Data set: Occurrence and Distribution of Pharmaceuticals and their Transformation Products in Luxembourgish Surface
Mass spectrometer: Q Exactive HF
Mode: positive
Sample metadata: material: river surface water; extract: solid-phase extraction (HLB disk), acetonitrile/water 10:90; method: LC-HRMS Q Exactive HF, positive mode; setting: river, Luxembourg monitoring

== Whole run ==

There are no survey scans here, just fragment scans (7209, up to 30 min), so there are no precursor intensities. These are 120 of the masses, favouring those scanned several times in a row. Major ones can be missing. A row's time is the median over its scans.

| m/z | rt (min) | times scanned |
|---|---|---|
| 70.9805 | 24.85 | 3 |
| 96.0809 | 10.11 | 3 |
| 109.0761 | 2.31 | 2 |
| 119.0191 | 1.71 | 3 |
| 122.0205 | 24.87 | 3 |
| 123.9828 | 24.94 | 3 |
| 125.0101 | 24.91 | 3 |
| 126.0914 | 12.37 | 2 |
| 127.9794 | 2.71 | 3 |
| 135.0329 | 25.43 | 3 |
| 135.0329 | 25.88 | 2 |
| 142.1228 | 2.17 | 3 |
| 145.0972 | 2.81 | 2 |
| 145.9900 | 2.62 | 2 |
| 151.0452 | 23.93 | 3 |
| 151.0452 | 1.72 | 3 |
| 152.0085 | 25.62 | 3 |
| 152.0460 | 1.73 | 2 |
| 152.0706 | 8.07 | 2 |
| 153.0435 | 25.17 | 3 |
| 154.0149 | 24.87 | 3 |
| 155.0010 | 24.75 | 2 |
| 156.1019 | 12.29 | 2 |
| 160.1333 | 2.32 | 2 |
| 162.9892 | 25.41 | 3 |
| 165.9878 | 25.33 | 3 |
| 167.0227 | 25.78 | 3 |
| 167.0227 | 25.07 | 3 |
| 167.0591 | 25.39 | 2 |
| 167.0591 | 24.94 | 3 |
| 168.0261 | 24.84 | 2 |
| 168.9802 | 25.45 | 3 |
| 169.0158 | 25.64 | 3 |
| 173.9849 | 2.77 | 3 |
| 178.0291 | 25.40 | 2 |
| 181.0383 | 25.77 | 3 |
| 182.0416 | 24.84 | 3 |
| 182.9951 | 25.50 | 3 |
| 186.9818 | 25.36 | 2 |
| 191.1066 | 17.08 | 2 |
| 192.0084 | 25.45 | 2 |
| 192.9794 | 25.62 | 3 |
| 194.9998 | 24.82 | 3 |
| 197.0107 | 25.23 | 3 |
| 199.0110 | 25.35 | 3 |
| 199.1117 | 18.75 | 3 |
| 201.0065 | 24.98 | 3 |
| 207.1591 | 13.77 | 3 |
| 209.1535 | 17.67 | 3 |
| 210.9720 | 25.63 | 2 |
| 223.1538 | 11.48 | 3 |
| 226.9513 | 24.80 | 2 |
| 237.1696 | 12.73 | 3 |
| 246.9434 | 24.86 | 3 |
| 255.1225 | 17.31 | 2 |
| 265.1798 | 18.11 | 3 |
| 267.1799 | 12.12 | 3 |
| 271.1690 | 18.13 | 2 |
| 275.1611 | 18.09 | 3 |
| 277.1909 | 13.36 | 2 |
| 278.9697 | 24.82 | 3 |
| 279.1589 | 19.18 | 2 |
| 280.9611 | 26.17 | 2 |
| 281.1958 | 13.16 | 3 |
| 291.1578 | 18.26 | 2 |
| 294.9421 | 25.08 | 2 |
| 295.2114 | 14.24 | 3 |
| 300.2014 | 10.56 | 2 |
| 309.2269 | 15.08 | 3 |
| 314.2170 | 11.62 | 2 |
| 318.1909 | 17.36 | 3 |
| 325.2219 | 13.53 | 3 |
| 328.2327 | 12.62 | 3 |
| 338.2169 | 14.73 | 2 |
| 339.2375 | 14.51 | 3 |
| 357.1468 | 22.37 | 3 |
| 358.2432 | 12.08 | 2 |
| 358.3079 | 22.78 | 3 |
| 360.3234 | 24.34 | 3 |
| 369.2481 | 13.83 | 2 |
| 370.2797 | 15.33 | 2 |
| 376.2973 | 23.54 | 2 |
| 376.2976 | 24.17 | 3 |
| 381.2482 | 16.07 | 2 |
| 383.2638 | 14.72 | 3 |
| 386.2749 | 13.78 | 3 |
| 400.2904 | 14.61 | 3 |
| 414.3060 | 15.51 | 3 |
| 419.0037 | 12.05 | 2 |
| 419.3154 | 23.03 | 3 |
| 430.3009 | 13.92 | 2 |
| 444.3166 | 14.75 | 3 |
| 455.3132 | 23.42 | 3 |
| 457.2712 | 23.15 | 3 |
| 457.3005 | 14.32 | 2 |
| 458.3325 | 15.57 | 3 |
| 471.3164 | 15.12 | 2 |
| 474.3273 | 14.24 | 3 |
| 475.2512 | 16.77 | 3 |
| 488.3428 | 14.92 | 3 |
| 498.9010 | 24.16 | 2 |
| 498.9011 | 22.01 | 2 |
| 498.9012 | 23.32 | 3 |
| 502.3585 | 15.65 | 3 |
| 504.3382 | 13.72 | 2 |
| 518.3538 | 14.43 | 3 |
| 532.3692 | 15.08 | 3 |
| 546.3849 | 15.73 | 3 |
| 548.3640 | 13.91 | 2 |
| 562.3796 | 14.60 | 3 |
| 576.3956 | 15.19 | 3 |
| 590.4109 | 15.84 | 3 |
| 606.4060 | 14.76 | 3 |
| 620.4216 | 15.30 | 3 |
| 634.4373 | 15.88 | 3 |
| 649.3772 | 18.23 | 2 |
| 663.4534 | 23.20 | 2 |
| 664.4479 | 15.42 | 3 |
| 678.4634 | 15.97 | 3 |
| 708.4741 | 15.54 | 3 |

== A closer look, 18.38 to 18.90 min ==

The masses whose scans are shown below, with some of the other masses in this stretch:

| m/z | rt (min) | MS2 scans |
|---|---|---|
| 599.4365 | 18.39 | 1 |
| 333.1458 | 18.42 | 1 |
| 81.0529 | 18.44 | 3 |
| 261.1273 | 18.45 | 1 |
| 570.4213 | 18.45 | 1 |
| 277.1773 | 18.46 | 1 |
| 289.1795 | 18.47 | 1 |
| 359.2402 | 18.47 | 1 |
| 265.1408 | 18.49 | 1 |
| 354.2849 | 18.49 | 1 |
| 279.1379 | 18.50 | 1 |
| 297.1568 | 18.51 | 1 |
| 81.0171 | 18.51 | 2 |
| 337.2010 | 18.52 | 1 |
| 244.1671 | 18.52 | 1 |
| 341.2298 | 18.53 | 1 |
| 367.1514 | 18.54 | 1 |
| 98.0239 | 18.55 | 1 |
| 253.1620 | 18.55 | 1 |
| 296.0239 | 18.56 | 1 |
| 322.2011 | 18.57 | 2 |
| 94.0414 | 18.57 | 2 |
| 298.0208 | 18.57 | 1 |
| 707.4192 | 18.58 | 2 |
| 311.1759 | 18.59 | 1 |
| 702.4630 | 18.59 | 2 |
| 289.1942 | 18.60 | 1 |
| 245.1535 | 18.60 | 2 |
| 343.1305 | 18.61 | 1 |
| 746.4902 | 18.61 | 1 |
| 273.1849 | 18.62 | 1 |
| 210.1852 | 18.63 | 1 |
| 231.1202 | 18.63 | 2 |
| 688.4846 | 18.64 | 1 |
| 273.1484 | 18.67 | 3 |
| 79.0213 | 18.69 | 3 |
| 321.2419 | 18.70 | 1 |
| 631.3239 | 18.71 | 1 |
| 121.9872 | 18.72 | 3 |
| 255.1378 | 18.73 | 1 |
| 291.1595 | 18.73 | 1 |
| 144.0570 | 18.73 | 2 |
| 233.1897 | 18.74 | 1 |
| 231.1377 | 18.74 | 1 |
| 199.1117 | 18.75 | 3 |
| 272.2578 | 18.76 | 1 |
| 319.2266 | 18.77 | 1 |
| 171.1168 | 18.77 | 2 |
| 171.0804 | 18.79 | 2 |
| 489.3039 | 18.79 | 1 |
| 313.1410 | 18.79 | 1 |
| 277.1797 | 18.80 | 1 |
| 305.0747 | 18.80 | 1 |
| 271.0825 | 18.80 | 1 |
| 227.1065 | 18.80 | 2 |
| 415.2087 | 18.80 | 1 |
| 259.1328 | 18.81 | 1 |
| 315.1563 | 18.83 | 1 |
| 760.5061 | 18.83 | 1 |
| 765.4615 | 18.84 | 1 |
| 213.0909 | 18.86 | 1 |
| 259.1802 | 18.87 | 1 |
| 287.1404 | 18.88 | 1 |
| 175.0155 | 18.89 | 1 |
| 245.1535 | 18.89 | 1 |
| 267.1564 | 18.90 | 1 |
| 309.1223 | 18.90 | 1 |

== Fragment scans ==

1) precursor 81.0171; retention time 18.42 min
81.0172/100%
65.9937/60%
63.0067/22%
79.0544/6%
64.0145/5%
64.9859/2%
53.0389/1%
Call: Neutral losses: H2O to 63.0067.

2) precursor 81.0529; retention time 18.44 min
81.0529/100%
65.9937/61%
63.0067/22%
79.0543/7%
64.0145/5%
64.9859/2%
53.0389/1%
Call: Best ion formula, uncertain: C5H6N+. The selected precursor is its M+1 isotope peak.

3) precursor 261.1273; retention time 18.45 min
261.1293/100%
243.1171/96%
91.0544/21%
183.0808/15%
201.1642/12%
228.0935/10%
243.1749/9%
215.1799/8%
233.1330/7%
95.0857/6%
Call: Composition C19H17O+; not identified further. Confidence 0.99.
Fragment ions:
  91.0544 C7H7+
  95.0857 C7H11+
  183.0808 C13H11O+
  228.0935 C18H12+•
  233.1330 C18H17+
  243.1171 C19H15+
  261.1293 C19H17O+ precursor

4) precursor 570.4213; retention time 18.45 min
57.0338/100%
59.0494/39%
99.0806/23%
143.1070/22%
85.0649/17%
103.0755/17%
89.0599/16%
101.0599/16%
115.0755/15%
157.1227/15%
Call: C28H60NO10+; most likely C28H56O10 as [M+NH4]+. No structure assigned. Confidence 0.96. Class: Organooxygen compounds.
Fragment ions:
  57.0338 C3H5O+
  59.0494 C3H7O+
  85.0649 C5H9O+
  89.0599 C4H9O2+
  99.0806 C6H11O+
  101.0599 C5H9O2+
  103.0755 C5H11O2+
  115.0755 C6H11O2+
  143.1070 C8H15O2+
  157.1227 C9H17O2+

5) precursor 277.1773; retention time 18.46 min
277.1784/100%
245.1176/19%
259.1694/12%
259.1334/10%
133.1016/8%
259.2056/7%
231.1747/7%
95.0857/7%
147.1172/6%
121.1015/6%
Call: C15H26NaO3+; most likely C15H26O3 as [M+Na]+. No structure assigned. Confidence 0.91.
Fragment ions:
  95.0857 C7H11+
  121.1015 C9H13+
  133.1016 C10H13+
  147.1172 C11H15+
  277.1784 C15H26NaO3+ precursor

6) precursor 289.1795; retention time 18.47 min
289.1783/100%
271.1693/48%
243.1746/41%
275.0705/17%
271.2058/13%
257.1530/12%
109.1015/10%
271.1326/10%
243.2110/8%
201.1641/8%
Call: Neutral losses: H2O to 271.1693, CH4O to 257.1530, CH2O2 to 243.1746. Small ions: 109.1015 C8H13+.

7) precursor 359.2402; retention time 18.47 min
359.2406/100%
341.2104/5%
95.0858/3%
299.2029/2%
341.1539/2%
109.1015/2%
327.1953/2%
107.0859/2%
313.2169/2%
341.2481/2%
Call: C17H36NaO6+; most likely C17H36O6 as [M+Na]+. No structure assigned. Confidence 0.88. Class: Organooxygen compounds. This ion alone may not settle the call.
Fragment ions:
  95.0858 C7H11+
  107.0859 C8H11+
  109.1015 C8H13+
  359.2406 C17H36NaO6+ precursor

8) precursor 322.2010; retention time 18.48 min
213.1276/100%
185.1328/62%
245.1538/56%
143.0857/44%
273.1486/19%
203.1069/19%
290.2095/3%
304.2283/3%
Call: Composition C18H28NO4+; not identified further. Confidence 1.00.
Fragment ions:
  143.0857 C11H11+
  185.1328 C14H17+
  203.1069 C13H15O2+
  213.1276 C15H17O+
  245.1538 C16H21O2+
  273.1486 C17H21O3+

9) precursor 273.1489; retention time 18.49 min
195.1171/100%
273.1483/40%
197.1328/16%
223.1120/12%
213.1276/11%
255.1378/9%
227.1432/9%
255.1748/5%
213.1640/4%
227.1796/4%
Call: Composition C17H21O3+; not identified further. Confidence 1.00.
Fragment ions:
  195.1171 C15H15+
  197.1328 C15H17+
  213.1276 C15H17O+
  223.1120 C16H15O+
  227.1432 C16H19O+
  255.1378 C17H19O2+
  273.1483 C17H21O3+ precursor

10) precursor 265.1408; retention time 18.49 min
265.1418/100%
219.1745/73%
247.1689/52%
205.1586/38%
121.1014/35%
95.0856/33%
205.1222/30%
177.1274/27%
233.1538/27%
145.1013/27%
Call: Best ion formula, uncertain: C13H22NaO4+. This spectrum alone may not be enough to confirm it.

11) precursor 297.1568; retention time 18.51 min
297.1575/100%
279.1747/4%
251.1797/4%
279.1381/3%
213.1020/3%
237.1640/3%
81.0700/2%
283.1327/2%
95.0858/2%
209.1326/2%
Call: Best ion formula, uncertain: C16H22N2NaO2+. This ion alone may not settle the call.

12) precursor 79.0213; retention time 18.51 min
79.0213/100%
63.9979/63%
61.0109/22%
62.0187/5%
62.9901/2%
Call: [M+H]+ of C2H6OS: Dimethyl sulfoxide, C[S+](C)[O-]. Confidence 0.90.
Ranked candidates for C2H6OS [M+H]+:
  Dimethyl sulfoxide, C[S+](C)[O-], p=0.90
  other, p=0.10
Fragment ions:
  61.0109 C2H5S+
  79.0213 C2H7OS+ precursor

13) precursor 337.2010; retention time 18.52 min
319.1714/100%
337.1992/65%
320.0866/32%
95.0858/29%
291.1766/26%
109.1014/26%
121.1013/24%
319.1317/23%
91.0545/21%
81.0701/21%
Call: Best ion formula, uncertain: C19H29O5+. This spectrum alone may not be enough to confirm it. Confidence 0.61.
Fragment ions:
  81.0701 C6H9+
  91.0545 C7H7+
  95.0858 C7H11+
  109.1014 C8H13+
  121.1013 C9H13+
  337.1992 C19H29O5+ precursor

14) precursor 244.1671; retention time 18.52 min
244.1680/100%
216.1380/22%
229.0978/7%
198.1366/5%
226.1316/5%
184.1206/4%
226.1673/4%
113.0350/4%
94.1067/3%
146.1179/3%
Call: Small ions: 146.1179 C7H16NO2+, 113.0350 C4H5N2O2+.

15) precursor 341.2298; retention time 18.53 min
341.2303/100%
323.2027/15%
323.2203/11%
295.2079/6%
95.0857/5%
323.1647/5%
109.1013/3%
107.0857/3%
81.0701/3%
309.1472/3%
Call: Neutral losses: H2O to 323.2203. Small ions: 109.1013 C8H13+, 107.0857 C8H11+, 95.0857 C7H11+, 81.0701 C6H9+.

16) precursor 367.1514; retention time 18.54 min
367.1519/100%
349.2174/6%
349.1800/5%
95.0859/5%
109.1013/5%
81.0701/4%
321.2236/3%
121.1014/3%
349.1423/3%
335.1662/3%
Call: C20H24NaO5+; most likely C20H24O5 as [M+Na]+. No structure assigned. Confidence 0.76.
Fragment ions:
  81.0701 C6H9+
  95.0859 C7H11+
  109.1013 C8H13+
  121.1014 C9H13+
  349.1423 C20H22NaO4+
  367.1519 C20H24NaO5+ precursor

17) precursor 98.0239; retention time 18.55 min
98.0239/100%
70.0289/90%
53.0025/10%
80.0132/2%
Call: C4H4NO2+; most likely C4H3NO2 as [M+H]+. No structure assigned. Confidence 0.87.
Ranked candidates for C4H3NO2 [M+H]+:
  Maleimide, O=C1C=CC(=O)N1, p=0.39
  5-iminofuran-2-one, N=C1C=CC(=O)O1, p=0.09
  3-iminocyclobutane-1,2-dione, N=C1CC(=O)C1=O, p=0.07
  1H-pyrrole-2,3-dione, O=C1C=CNC1=O, p=0.06
  3-iminofuran-2-one, N=C1C=COC1=O, p=0.03
  other, p=0.36
Fragment ions:
  53.0025 C3HO+
  70.0289 C3H4NO+
  98.0239 C4H4NO2+ precursor

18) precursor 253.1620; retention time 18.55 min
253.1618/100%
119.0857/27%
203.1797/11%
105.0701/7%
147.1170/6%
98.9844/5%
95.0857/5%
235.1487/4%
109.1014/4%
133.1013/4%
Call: Best ion formula, uncertain: C15H25OS+. A better scan would help confirm this. Confidence 0.82.
Fragment ions:
  95.0857 C7H11+
  105.0701 C8H9+
  109.1014 C8H13+
  119.0857 C9H11+
  133.1013 C10H13+
  147.1170 C11H15+
  203.1797 C15H23+
  253.1618 C15H25OS+ precursor

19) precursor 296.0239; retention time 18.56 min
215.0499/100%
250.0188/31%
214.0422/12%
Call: Likely Diclofenac, O=C(O)Cc1ccccc1Nc1c(Cl)cccc1Cl (C14H11Cl2NO2, [M+H]+). Confidence 0.80. Class: Benzene and substituted derivatives.
Ranked candidates for C14H11Cl2NO2 [M+H]+:
  Diclofenac, O=C(O)Cc1ccccc1Nc1c(Cl)cccc1Cl, p=0.80
  2-[3-amino-2-(2,6-dichlorophenyl)phenyl]acetic acid, Nc1cccc(CC(=O)O)c1-c1c(Cl)cccc1Cl, p=0.05
  other, p=0.15
Fragment ions:
  214.0422 C13H9ClN+
  215.0499 C13H10ClN+•
  250.0188 C13H10Cl2N+

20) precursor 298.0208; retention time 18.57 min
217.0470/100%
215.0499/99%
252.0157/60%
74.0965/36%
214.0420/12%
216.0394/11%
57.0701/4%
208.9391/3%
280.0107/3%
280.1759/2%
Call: Best ion formula, uncertain: C14H12Cl2NO2+. The selected precursor is its M+2 isotope peak.

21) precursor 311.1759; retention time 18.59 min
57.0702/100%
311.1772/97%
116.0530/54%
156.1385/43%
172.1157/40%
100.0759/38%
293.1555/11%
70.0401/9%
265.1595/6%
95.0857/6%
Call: Small ions: 156.1385 C9H18NO+, 100.0759 C5H10NO+, 95.0857 C7H11+, 70.0401 C2H4N3+, 57.0702 C4H9+.

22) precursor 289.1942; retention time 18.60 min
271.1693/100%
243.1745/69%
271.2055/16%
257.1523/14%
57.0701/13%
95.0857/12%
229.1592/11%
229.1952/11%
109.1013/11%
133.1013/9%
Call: Small ions: 133.1013 C10H13+, 109.1013 C8H13+, 95.0857 C7H11+, 57.0701 C4H9+.

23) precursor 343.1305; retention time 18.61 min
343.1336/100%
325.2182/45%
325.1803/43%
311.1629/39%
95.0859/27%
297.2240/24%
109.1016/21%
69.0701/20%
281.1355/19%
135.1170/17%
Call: Best ion formula, uncertain: C18H24KO4+. This ion alone may not settle the call.

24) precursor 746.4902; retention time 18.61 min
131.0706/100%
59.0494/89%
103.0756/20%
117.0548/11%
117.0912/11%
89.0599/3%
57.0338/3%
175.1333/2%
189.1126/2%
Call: Best ion formula, uncertain: C35H72NO15+. Confidence 0.55.
Fragment ions:
  59.0494 C3H7O+
  103.0756 C5H11O2+
  117.0548 C5H9O3+
  117.0912 C6H13O2+
  131.0706 C6H11O3+

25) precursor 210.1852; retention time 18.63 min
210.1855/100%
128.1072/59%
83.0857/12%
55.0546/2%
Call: Composition C13H24NO+; not identified further. Confidence 1.00.
Fragment ions:
  83.0857 C6H11+
  128.1072 C7H14NO+
  210.1855 C13H24NO+ precursor

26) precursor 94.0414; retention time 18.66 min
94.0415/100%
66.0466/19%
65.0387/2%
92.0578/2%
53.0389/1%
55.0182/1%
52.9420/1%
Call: Neutral losses: CO to 66.0466. Small ions: 65.0387 C5H5+, 55.0182 C3H3O+, 53.0389 C4H5+.

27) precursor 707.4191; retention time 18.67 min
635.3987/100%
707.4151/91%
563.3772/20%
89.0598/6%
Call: Small ions: 89.0598 C4H9O2+. Ranked ion formulas (unconfirmed): C33H64NaO14+ 0.25; C35H63O14+ 0.10.

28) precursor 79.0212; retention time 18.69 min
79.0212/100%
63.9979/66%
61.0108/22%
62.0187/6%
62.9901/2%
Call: [M+H]+ of C2H6OS: Dimethyl sulfoxide, C[S+](C)[O-]. Confidence 0.90.
Ranked candidates for C2H6OS [M+H]+:
  Dimethyl sulfoxide, C[S+](C)[O-], p=0.90
  other, p=0.10
Fragment ions:
  61.0108 C2H5S+
  79.0212 C2H7OS+ precursor

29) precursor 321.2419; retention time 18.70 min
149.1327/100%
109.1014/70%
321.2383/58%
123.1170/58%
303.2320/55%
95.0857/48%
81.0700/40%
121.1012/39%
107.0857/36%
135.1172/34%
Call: C20H33O3+; most likely C20H32O3 as [M+H]+. No structure assigned. Confidence 0.80. Class: Prenol lipids.
Fragment ions:
  81.0700 C6H9+
  95.0857 C7H11+
  107.0857 C8H11+
  109.1014 C8H13+
  121.1012 C9H13+
  123.1170 C9H15+
  135.1172 C10H15+
  149.1327 C11H17+
  303.2320 C20H31O2+

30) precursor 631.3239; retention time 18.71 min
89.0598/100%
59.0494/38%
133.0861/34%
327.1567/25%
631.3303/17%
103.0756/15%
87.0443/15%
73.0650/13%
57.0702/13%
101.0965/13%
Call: Small ions: 133.0861 C6H13O3+, 103.0756 C5H11O2+, 101.0965 C6H13O+, 89.0598 C4H9O2+, 87.0443 C4H7O2+, 73.0650 C4H9O+, 59.0494 C3H7O+, 57.0702 C4H9+. Ranked ion formulas (unconfirmed): C31H52O11P+ 0.25; C36H48NaO8+ 0.18.

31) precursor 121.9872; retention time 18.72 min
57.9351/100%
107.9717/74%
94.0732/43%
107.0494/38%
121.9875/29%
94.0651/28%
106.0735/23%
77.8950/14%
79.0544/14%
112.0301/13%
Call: Likely inorganic or metal-containing ion. Confidence 0.80.

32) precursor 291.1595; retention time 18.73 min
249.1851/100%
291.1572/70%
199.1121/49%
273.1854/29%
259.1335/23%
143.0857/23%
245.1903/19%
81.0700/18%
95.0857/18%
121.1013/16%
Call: Neutral losses: CH4O to 259.1335. Small ions: 143.0857 C11H11+, 121.1013 C9H13+, 95.0857 C7H11+, 81.0700 C6H9+.

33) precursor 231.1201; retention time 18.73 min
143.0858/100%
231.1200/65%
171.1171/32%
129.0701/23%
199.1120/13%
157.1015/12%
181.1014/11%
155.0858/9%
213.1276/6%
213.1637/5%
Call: Ranked ion formulas (unconfirmed): C15H19S+ 0.60. If C15H19S+: peaks explained: 181.1014 C14H13+, 171.1171 C13H15+, 157.1015 C12H13+, 155.0858 C12H11+, 143.0858 C11H11+, 129.0701 C10H9+.

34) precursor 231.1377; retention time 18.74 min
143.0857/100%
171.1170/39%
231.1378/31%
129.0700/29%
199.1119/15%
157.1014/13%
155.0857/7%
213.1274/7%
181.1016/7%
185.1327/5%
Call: Composition C15H19O2+; not identified further. Confidence 0.99.
Fragment ions:
  129.0700 C10H9+
  143.0857 C11H11+
  155.0857 C12H11+
  157.1014 C12H13+
  171.1170 C13H15+
  181.1016 C14H13+
  185.1327 C14H17+
  199.1119 C14H15O+
  213.1274 C15H17O+
  231.1378 C15H19O2+ precursor

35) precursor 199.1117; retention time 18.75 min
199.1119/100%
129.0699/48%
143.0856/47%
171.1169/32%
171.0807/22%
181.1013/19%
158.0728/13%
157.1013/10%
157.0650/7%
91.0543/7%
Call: Composition C14H15O+; not identified further. Confidence 1.00.
Fragment ions:
  91.0543 C7H7+
  129.0699 C10H9+
  143.0856 C11H11+
  157.0650 C11H9O+
  157.1013 C12H13+
  158.0728 C11H10O+•
  171.0807 C12H11O+
  171.1169 C13H15+
  181.1013 C14H13+
  199.1119 C14H15O+ precursor

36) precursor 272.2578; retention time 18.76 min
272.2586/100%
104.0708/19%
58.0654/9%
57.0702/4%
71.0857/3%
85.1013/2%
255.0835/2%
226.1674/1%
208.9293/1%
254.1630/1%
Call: Likely 2-(Dodecyldimethylammonio)acetate, CCCCCCCCCCCC[N+](C)(C)CC(=O)[O-] or a close isomer (C16H33NO2, [M+H]+). Confidence 0.82.
Fragment ions:
  57.0702 C4H9+
  58.0654 C3H8N+
  71.0857 C5H11+
  85.1013 C6H13+
  104.0708 C4H10NO2+
  272.2586 C16H34NO2+ precursor

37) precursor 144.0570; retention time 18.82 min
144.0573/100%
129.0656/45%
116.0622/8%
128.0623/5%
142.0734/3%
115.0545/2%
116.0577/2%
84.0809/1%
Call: Neutral losses: CO to 116.0622. Small ions: 115.0545 C9H7+.

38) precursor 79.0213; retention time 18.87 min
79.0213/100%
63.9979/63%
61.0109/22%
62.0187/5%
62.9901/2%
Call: [M+H]+ of C2H6OS: Dimethyl sulfoxide, C[S+](C)[O-]. Confidence 0.90.
Ranked candidates for C2H6OS [M+H]+:
  Dimethyl sulfoxide, C[S+](C)[O-], p=0.90
  other, p=0.10
Fragment ions:
  61.0109 C2H5S+
  79.0213 C2H7OS+ precursor

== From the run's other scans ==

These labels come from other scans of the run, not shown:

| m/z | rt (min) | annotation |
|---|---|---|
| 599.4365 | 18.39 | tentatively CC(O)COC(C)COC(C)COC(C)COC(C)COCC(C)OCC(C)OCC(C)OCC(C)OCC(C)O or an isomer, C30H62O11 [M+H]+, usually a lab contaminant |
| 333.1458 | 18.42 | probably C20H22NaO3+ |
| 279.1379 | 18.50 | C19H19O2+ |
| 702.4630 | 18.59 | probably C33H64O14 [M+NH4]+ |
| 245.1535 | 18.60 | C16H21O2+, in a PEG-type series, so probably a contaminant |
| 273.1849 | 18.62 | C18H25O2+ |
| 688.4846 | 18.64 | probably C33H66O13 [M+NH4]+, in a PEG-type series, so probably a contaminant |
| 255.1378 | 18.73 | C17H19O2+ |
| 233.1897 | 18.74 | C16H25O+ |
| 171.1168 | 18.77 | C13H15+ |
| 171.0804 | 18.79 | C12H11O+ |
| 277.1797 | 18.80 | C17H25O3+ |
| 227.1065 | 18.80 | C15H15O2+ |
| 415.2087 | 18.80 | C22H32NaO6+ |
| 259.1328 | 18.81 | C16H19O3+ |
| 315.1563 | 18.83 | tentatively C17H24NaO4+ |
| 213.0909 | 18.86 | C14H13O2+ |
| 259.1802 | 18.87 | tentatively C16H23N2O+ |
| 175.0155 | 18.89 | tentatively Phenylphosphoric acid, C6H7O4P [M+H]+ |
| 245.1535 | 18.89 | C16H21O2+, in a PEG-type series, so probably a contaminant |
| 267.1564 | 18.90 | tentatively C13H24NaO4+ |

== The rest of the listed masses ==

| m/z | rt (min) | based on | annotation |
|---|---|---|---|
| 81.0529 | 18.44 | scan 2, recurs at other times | perhaps an isotope peak of C5H6N+ (perhaps background, or a peak's tail) |
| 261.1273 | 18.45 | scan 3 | C19H17O+ |
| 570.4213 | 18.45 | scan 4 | probably C28H56O10 [M+NH4]+ |
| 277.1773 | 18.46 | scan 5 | probably C15H26O3 [M+Na]+ |
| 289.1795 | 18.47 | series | likely a PEG-type polymer or detergent, in a series 44.026 Da apart in neutral mass |
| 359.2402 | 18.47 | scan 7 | probably C17H36O6 [M+Na]+ |
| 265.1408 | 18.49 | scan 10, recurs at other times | tentatively C13H22NaO4+ (perhaps background, or a peak's tail) |
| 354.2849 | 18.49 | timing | probably [M+NH4]+ of the molecule that gives 359.2402 (C17H36O6) |
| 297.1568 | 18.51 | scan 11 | tentatively C16H22N2NaO2+ |
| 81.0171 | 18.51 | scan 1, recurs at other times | unknown (perhaps background, or a peak's tail) |
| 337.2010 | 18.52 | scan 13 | tentatively C19H29O5+ |
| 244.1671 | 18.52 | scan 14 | unknown |
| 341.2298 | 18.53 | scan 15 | unknown |
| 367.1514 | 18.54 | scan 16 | probably C20H24O5 [M+Na]+ |
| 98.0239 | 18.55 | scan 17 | probably C4H3NO2 [M+H]+ |
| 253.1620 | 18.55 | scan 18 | tentatively C15H25OS+ |
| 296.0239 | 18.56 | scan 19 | likely Diclofenac, C14H11Cl2NO2 [M+H]+ |
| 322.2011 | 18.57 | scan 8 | C18H28NO4+ |
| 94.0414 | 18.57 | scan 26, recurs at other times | unknown (perhaps background, or a peak's tail) |
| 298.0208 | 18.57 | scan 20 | perhaps an isotope peak of C14H12Cl2NO2+ |
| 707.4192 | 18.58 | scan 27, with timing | probably [M+Na]+ of the molecule that gives 702.4630 (C33H64O14) |
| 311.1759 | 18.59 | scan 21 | unknown |
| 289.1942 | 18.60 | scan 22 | unknown |
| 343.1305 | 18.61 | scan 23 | tentatively C18H24KO4+ |
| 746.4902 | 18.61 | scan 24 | tentatively C35H72NO15+ |
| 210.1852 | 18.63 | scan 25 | C13H24NO+ |
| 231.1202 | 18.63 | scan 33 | unknown |
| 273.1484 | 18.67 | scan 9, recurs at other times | C17H21O3+ (perhaps background, or a peak's tail) |
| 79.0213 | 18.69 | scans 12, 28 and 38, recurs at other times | Dimethyl sulfoxide, C2H6OS [M+H]+, usually a lab contaminant (perhaps background, or a peak's tail) |
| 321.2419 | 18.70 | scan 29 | probably C20H32O3 [M+H]+ |
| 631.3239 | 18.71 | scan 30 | unknown |
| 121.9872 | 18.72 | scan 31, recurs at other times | probably an inorganic or metal-containing ion (perhaps background, or a peak's tail) |
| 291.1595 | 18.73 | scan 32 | unknown |
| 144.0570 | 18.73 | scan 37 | unknown |
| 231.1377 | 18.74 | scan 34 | C15H19O2+ |
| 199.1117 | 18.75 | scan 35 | C14H15O+ |
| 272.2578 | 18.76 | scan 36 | likely 2-(Dodecyldimethylammonio)acetate or an isomer, C16H33NO2 [M+H]+, usually a lab contaminant |
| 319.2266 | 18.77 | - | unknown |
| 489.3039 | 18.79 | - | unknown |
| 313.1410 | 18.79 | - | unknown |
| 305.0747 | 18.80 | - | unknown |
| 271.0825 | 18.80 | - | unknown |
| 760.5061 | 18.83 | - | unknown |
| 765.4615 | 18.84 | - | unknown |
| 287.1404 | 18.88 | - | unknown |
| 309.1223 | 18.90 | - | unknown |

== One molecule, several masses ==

- At 18.47 min, 2 masses probably come from one molecule, C17H36O6: 359.2402 [M+Na]+ and 354.2849 [M+NH4]+.
- At 18.59 min, 2 masses probably come from one molecule, C33H64O14: 702.4630 [M+NH4]+ and 707.4192 [M+Na]+.